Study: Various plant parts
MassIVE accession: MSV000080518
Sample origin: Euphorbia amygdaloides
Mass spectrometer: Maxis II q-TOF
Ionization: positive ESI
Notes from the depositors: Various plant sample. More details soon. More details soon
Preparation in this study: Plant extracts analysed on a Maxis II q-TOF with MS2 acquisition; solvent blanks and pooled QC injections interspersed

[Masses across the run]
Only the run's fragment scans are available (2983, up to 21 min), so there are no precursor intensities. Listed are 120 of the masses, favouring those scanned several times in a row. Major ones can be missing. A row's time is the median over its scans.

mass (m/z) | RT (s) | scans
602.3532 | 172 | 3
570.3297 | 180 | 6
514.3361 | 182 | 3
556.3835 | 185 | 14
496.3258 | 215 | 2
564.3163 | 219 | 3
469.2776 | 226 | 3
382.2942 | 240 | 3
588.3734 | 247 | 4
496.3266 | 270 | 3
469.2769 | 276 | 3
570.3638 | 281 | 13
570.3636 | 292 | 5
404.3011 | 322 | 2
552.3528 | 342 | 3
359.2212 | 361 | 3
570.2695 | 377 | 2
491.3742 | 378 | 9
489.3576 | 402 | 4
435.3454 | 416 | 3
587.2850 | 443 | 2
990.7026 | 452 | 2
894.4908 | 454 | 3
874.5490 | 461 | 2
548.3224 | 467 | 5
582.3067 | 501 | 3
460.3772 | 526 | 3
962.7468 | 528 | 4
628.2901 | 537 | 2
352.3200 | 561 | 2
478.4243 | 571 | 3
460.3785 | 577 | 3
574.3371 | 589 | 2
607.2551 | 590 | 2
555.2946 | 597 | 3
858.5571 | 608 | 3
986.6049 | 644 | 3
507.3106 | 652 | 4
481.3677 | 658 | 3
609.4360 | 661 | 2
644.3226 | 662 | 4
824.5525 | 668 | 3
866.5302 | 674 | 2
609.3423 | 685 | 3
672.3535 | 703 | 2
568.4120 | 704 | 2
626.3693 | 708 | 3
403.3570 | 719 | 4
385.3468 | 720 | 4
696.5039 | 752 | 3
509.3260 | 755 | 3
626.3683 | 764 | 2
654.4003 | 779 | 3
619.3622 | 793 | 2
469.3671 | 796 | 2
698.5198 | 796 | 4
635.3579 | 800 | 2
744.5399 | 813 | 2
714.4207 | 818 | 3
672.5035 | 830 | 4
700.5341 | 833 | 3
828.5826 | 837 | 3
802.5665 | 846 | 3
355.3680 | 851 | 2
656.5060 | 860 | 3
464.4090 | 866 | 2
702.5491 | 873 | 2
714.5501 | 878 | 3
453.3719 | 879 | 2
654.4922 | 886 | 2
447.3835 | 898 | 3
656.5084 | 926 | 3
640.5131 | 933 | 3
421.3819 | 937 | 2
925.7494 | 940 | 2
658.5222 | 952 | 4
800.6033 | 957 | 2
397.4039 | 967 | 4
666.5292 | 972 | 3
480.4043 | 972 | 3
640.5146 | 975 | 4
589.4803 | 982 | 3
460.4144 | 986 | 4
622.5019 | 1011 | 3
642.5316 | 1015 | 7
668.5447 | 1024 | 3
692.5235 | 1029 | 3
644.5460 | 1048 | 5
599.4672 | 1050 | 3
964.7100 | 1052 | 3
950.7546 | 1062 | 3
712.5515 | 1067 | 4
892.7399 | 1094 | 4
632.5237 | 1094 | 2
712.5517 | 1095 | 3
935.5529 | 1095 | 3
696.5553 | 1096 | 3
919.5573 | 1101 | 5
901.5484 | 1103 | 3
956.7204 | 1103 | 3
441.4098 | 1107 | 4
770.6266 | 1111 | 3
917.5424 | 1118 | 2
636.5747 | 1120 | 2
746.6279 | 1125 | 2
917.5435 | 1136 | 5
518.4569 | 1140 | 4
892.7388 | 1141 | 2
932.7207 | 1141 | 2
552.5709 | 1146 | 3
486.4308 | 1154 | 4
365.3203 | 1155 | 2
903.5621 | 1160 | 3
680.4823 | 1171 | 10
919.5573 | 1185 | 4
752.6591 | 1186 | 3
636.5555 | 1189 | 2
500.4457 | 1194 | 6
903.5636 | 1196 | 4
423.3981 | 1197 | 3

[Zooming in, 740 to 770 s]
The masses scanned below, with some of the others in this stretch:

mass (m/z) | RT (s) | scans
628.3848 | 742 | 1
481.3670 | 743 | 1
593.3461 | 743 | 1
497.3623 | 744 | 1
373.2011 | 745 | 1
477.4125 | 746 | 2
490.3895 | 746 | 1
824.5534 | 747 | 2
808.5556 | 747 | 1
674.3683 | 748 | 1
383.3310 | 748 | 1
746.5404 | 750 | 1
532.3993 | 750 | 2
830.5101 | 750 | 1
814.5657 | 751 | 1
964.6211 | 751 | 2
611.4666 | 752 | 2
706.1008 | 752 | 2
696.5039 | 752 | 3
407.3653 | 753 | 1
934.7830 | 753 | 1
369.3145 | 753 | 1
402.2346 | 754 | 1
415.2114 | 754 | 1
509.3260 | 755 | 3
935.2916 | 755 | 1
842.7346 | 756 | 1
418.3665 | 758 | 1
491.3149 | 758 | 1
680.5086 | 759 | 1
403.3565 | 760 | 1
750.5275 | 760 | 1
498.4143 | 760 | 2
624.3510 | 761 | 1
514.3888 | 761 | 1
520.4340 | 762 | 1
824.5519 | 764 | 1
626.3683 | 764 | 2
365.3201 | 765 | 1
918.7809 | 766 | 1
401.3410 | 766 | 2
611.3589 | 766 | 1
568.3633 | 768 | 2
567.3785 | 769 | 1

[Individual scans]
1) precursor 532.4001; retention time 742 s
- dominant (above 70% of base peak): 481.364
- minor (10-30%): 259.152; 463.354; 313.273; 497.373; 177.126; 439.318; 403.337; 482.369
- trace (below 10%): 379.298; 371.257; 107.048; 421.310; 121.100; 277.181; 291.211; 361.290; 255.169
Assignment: Ion C32H54NO5+, likely [M+NH4]+ of C32H50O5; structure open.

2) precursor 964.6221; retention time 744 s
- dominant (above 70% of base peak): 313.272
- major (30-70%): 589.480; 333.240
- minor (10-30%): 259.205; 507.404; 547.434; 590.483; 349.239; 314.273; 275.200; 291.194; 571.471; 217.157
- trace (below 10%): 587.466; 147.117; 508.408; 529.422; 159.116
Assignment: Small ions: 159.116 C12H15+, 147.117 C11H15+.

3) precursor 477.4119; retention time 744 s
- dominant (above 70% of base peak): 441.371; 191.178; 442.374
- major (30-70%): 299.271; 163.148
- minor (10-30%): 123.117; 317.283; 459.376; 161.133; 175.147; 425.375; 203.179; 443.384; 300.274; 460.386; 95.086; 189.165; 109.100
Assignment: Ion C30H54NO3+, likely [M+NH4]+ of C30H50O3; structure open. The selected precursor is its M+1 isotope peak. Estimated probability 0.89.

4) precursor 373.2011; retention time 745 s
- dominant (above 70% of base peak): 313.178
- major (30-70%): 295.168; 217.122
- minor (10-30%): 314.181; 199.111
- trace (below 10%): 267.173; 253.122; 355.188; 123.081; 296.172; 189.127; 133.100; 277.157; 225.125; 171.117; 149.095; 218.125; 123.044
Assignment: Ion C22H29O5+, likely [M+H]+ of C22H28O5; structure open. Estimated probability 0.83.
Fragment ions: 123.044 C7H7O2+ | 149.095 C10H13O+ | 171.117 C13H15+ | 189.127 C13H17O+ | 199.111 C14H15O+ | 217.122 C14H17O2+ | 267.173 C19H23O+ | 277.157 C20H21O+ | 295.168 C20H23O2+ (loss of C2H6O3) | 313.178 C20H25O3+ (loss of C2H4O2) | 355.188 C22H27O4+ (loss of H2O)

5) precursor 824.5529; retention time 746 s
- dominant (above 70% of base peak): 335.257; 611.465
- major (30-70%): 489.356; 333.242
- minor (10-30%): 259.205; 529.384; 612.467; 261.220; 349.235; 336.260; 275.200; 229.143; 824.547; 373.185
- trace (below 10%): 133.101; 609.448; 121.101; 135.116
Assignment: Small ions: 135.116 C10H15+.

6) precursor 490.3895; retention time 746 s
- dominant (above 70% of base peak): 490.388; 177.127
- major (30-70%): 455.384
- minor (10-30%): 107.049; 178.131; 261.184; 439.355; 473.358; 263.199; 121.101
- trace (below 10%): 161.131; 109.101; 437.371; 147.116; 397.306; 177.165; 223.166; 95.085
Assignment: Best ion formula, uncertain: C30H52NO4+. Estimated probability 0.58.
Fragment ions: 95.085 C7H11+ | 107.049 C7H7O+ | 109.101 C8H13+ | 147.116 C11H15+ | 177.127 C12H17O+ | 261.184 C17H25O2+ | 263.199 C17H27O2+ | 473.358 C30H49O4+ (loss of NH3) | 490.388 C30H52NO4+ precursor

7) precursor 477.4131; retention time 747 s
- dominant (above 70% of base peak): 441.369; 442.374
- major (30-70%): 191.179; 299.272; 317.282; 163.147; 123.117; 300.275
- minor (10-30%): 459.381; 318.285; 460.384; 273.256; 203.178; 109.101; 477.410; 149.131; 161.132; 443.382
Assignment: Ion C30H54NO3+, likely [M+NH4]+ of C30H50O3; structure open. The selected precursor is its M+1 isotope peak. Estimated probability 0.89.

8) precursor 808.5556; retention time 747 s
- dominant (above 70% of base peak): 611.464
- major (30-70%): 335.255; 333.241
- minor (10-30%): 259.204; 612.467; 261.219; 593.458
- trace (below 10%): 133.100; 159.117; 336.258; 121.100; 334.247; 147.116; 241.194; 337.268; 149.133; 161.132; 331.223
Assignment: Small ions: 159.117 C12H15+, 147.116 C11H15+.

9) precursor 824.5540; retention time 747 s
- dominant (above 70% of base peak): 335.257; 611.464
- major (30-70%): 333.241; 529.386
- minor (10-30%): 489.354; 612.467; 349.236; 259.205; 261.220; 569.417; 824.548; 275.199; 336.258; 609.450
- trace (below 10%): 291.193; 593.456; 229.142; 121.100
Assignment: No confident match or formula.

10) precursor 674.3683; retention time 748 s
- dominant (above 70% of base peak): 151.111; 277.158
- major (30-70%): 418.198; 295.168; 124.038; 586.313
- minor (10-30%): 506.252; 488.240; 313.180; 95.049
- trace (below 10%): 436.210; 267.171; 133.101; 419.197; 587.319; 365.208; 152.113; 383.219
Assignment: Best ion formula, uncertain: C40H52NO8+. Estimated probability 0.56.
Fragment ions: 95.049 C6H7O+ | 151.111 C10H15O+ | 277.158 C20H21O+ | 295.168 C20H23O2+ | 313.180 C23H23N+• | 365.208 C24H29O3+ | 383.219 C24H31O4+ | 418.198 C26H28NO4+ | 436.210 C26H30NO5+ | 488.240 C30H34NO5+ | 506.252 C30H36NO6+ | 586.313 C36H44NO6+ (loss of C4H8O2)

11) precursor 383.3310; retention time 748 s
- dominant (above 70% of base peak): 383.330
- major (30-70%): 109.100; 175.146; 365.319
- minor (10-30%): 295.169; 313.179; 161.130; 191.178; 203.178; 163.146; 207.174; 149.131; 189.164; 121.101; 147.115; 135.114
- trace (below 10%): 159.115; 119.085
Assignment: Ion formula C27H43O+; adduct and structure open. Estimated probability 1.00.
Fragment ions: 109.100 C8H13+ | 119.085 C9H11+ | 147.115 C11H15+ | 149.131 C11H17+ | 159.115 C12H15+ | 163.146 C12H19+ | 175.146 C13H19+ | 191.178 C14H23+ | 203.178 C15H23+ | 207.174 C14H23O+ | 365.319 C27H41+ (loss of H2O) | 383.330 C27H43O+ precursor

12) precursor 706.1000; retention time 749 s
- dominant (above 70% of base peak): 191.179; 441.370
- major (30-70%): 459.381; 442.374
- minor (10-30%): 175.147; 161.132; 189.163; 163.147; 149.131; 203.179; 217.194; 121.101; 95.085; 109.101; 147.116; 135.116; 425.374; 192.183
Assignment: Small ions: 163.147 C12H19+, 149.131 C11H17+, 147.116 C11H15+, 135.116 C10H15+, 109.101 C8H13+, 95.085 C7H11+.

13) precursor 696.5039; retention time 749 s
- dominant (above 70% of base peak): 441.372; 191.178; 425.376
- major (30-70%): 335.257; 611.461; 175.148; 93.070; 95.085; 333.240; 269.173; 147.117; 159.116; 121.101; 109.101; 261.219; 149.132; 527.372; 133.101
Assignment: Ranked ion formulas (unconfirmed): C39H70NO9+ 0.79. If right, neutral C39H69NO9, [M+H]+. Assuming C39H70NO9+: assigned ions: 441.372 C30H49O2+, 425.376 C30H49O+, 335.257 C21H35O3+, 333.240 C21H33O3+, 269.173 C15H25O4+, 261.219 C18H29O+, 191.178 C14H23+, 159.116 C12H15+, 149.132 C11H17+, 147.117 C11H15+, 109.101 C8H13+, 95.085 C7H11+, 93.070 C7H9+.

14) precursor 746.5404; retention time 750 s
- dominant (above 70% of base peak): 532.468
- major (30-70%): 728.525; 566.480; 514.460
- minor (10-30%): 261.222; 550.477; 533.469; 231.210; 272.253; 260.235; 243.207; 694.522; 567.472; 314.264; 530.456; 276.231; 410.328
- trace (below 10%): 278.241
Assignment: Ion C40H76NO11+, likely [M+H]+ of C40H75NO11; structure open. Estimated probability 0.86.
Fragment ions: 231.210 C17H27+ | 260.235 C18H30N+ | 276.231 C18H30NO+ | 532.468 C34H62NO3+ | 550.477 C34H64NO4+ | 567.472 C38H63O3+ | 728.525 C40H74NO10+ (loss of H2O)

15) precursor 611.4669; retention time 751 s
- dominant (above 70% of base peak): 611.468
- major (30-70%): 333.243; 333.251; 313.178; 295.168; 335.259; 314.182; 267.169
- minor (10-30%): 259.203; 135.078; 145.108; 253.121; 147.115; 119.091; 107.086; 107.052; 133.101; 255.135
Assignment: Small ions: 145.108 C5H13N4O+, 107.086 C8H11+.

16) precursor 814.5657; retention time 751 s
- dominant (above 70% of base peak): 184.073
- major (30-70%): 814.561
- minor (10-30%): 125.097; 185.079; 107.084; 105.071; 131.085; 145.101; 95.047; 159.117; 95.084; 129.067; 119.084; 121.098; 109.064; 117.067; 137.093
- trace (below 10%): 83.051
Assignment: Small ions: 145.101 C11H13+, 131.085 C10H11+, 119.084 C9H11+.

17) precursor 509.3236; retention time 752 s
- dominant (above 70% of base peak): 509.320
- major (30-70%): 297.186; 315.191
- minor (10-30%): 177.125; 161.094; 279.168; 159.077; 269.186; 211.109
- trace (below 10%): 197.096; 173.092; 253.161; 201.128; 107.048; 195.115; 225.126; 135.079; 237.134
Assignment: Not annotated.

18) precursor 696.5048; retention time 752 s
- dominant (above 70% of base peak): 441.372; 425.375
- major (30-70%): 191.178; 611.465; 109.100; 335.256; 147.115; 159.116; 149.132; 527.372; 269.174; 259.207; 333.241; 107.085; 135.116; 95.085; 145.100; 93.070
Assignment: Small ions: 159.116 C12H15+, 149.132 C11H17+, 147.115 C11H15+, 135.116 C10H15+, 109.100 C8H13+, 107.085 C8H11+, 95.085 C7H11+, 93.070 C7H9+.

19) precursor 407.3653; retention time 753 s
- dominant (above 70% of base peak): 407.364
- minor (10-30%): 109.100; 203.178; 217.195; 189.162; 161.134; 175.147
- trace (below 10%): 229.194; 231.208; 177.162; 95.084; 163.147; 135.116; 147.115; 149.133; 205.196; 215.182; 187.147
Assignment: Ion formula C30H47+; adduct and structure open. Estimated probability 0.96.
Chance of each structure for C30H50O2 [M+H-2H2O]+: 0.13 Betulin, C=C(C)C1CCC2(CO)CCC3(C)C(CCC4C5(C)CCC(O)C(C)(C)C5CCC43C)C12 | 0.87 none of these
Fragment ions: 95.084 C7H11+ | 109.100 C8H13+ | 135.116 C10H15+ | 163.147 C12H19+ | 175.147 C13H19+ | 177.162 C13H21+ | 187.147 C14H19+ | 189.162 C14H21+ | 203.178 C15H23+ | 217.195 C16H25+ | 229.194 C17H25+ | 407.364 C30H47+ precursor

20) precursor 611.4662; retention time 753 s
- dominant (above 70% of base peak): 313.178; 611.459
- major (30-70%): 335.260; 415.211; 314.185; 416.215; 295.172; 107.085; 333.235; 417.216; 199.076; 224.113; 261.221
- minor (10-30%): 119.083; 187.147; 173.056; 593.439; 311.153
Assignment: Small ions: 107.085 C8H11+.

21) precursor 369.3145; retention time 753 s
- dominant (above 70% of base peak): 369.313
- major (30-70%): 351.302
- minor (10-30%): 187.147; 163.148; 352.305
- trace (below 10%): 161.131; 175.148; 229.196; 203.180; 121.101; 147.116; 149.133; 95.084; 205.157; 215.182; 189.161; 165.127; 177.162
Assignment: Ion formula C26H41O+; adduct and structure open. Estimated probability 1.00.
Fragment ions: 95.084 C7H11+ | 147.116 C11H15+ | 163.148 C12H19+ | 165.127 C11H17O+ | 175.148 C13H19+ | 177.162 C13H21+ | 187.147 C14H19+ | 205.157 C14H21O+ | 351.302 C26H39+ (loss of H2O) | 369.313 C26H41O+ precursor

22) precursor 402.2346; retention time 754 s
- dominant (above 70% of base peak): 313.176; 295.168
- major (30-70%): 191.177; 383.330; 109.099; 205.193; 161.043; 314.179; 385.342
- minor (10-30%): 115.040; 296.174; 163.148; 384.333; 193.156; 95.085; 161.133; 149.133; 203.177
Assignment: Small ions: 95.085 C7H11+.

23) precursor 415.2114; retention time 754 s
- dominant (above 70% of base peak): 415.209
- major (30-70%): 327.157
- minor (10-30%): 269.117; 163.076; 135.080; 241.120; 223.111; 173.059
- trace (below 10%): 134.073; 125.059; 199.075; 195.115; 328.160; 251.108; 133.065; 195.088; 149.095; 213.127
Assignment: Ion C24H31O6+, likely [M+H]+ of C24H30O6; structure open. Estimated probability 0.80.
Fragment ions: 125.059 C7H9O2+ | 135.080 C9H11O+ | 149.095 C10H13O+ | 173.059 C11H9O2+ | 213.127 C15H17O+ | 223.111 C16H15O+ | 241.120 C16H17O2+ | 269.117 C17H17O3+ | 327.157 C20H23O4+ (loss of C4H8O2) | 415.209 C24H31O6+ precursor

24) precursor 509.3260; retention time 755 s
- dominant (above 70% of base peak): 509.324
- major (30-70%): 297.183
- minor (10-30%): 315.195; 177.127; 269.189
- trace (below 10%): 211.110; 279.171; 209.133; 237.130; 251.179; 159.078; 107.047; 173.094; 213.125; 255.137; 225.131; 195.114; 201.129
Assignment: Best ion formula, uncertain: C32H45O5+. Estimated probability 0.79.
Fragment ions: 173.094 C12H13O+ | 177.127 C12H17O+ | 211.110 C15H15O+ | 213.125 C15H17O+ | 251.179 C19H23+ | 255.137 C17H19O2+ | 269.189 C19H25O+ | 297.183 C20H25O2+ | 315.195 C20H27O3+ | 509.324 C32H45O5+ precursor

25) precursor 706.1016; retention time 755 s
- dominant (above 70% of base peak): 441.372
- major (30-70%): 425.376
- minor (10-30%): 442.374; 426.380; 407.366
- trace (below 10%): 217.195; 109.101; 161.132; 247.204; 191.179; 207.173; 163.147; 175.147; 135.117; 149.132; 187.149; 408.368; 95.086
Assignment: Small ions: 163.147 C12H19+, 109.101 C8H13+.

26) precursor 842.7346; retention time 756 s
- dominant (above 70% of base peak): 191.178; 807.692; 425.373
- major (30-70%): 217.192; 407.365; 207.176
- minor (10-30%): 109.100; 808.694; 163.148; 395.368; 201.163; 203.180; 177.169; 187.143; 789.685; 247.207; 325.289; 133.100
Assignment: Small ions: 163.148 C12H19+, 109.100 C8H13+.

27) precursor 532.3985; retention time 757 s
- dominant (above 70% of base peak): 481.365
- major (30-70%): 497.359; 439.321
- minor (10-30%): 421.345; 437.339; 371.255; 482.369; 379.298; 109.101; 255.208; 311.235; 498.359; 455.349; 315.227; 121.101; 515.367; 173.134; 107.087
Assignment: Ion C32H54NO5+, likely [M+NH4]+ of C32H50O5; structure open.

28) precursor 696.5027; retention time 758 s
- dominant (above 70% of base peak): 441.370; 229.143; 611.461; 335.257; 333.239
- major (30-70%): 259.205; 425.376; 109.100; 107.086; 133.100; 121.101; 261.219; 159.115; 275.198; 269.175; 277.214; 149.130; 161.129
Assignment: Small ions: 109.100 C8H13+.

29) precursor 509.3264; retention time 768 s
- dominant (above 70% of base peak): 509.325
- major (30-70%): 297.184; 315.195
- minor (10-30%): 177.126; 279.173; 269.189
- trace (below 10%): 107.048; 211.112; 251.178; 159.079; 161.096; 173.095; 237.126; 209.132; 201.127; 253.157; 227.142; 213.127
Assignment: Best ion formula, uncertain: C32H45O5+. Estimated probability 0.79.
Fragment ions: 107.048 C7H7O+ | 159.079 C11H11O+ | 161.096 C11H13O+ | 173.095 C12H13O+ | 177.126 C12H17O+ | 201.127 C14H17O+ | 209.132 C16H17+ | 213.127 C15H17O+ | 227.142 C16H19O+ | 237.126 C17H17O+ | 251.178 C19H23+ | 253.157 C18H21O+ | 269.189 C19H25O+ | 279.173 C20H23O+ | 297.184 C20H25O2+ | 315.195 C20H27O3+ | 509.325 C32H45O5+ precursor

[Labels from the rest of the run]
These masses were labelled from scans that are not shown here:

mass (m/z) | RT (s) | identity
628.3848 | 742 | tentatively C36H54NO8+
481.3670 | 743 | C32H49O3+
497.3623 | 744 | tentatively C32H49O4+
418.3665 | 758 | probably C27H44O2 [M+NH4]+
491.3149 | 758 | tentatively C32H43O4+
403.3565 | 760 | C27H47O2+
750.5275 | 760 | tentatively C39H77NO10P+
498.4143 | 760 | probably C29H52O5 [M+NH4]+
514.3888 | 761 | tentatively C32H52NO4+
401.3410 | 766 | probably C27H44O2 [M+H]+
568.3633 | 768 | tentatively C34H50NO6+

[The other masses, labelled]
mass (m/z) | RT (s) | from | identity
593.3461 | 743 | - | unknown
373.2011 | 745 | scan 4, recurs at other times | probably C22H28O5 [M+H]+ (perhaps background, or a peak's tail)
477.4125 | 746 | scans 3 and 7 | perhaps an isotope peak of C30H54NO3+
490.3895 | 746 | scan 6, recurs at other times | tentatively C30H52NO4+ (perhaps background, or a peak's tail)
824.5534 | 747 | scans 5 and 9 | unknown
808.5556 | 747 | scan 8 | unknown
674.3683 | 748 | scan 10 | tentatively C40H52NO8+
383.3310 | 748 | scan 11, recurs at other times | C27H43O+ (perhaps background, or a peak's tail)
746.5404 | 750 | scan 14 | probably C40H75NO11 [M+H]+
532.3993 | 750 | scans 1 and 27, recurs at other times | probably C32H50O5 [M+NH4]+ (perhaps background, or a peak's tail)
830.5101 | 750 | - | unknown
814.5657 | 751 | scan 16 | unknown
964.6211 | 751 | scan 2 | unknown
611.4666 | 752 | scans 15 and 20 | unknown
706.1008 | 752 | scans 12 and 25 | unknown
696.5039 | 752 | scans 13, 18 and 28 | unknown
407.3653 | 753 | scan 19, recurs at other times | C30H47+ (perhaps background, or a peak's tail)
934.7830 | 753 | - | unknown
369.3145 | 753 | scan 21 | C26H41O+
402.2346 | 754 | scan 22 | unknown
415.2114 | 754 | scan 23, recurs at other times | probably C24H30O6 [M+H]+ (perhaps background, or a peak's tail)
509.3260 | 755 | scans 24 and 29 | tentatively C32H45O5+
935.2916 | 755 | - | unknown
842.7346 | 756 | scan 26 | unknown
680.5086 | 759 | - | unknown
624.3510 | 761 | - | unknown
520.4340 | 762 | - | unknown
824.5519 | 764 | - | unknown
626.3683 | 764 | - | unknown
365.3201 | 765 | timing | probably [M+H-2H2O]+ of the molecule that gives 401.3410 (C27H44O2)
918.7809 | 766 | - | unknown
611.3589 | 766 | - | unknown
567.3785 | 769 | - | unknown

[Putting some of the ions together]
- At 766 s, 2 masses probably come from one molecule, C27H44O2: 401.3410 [M+H]+ and 365.3201 [M+H-2H2O]+.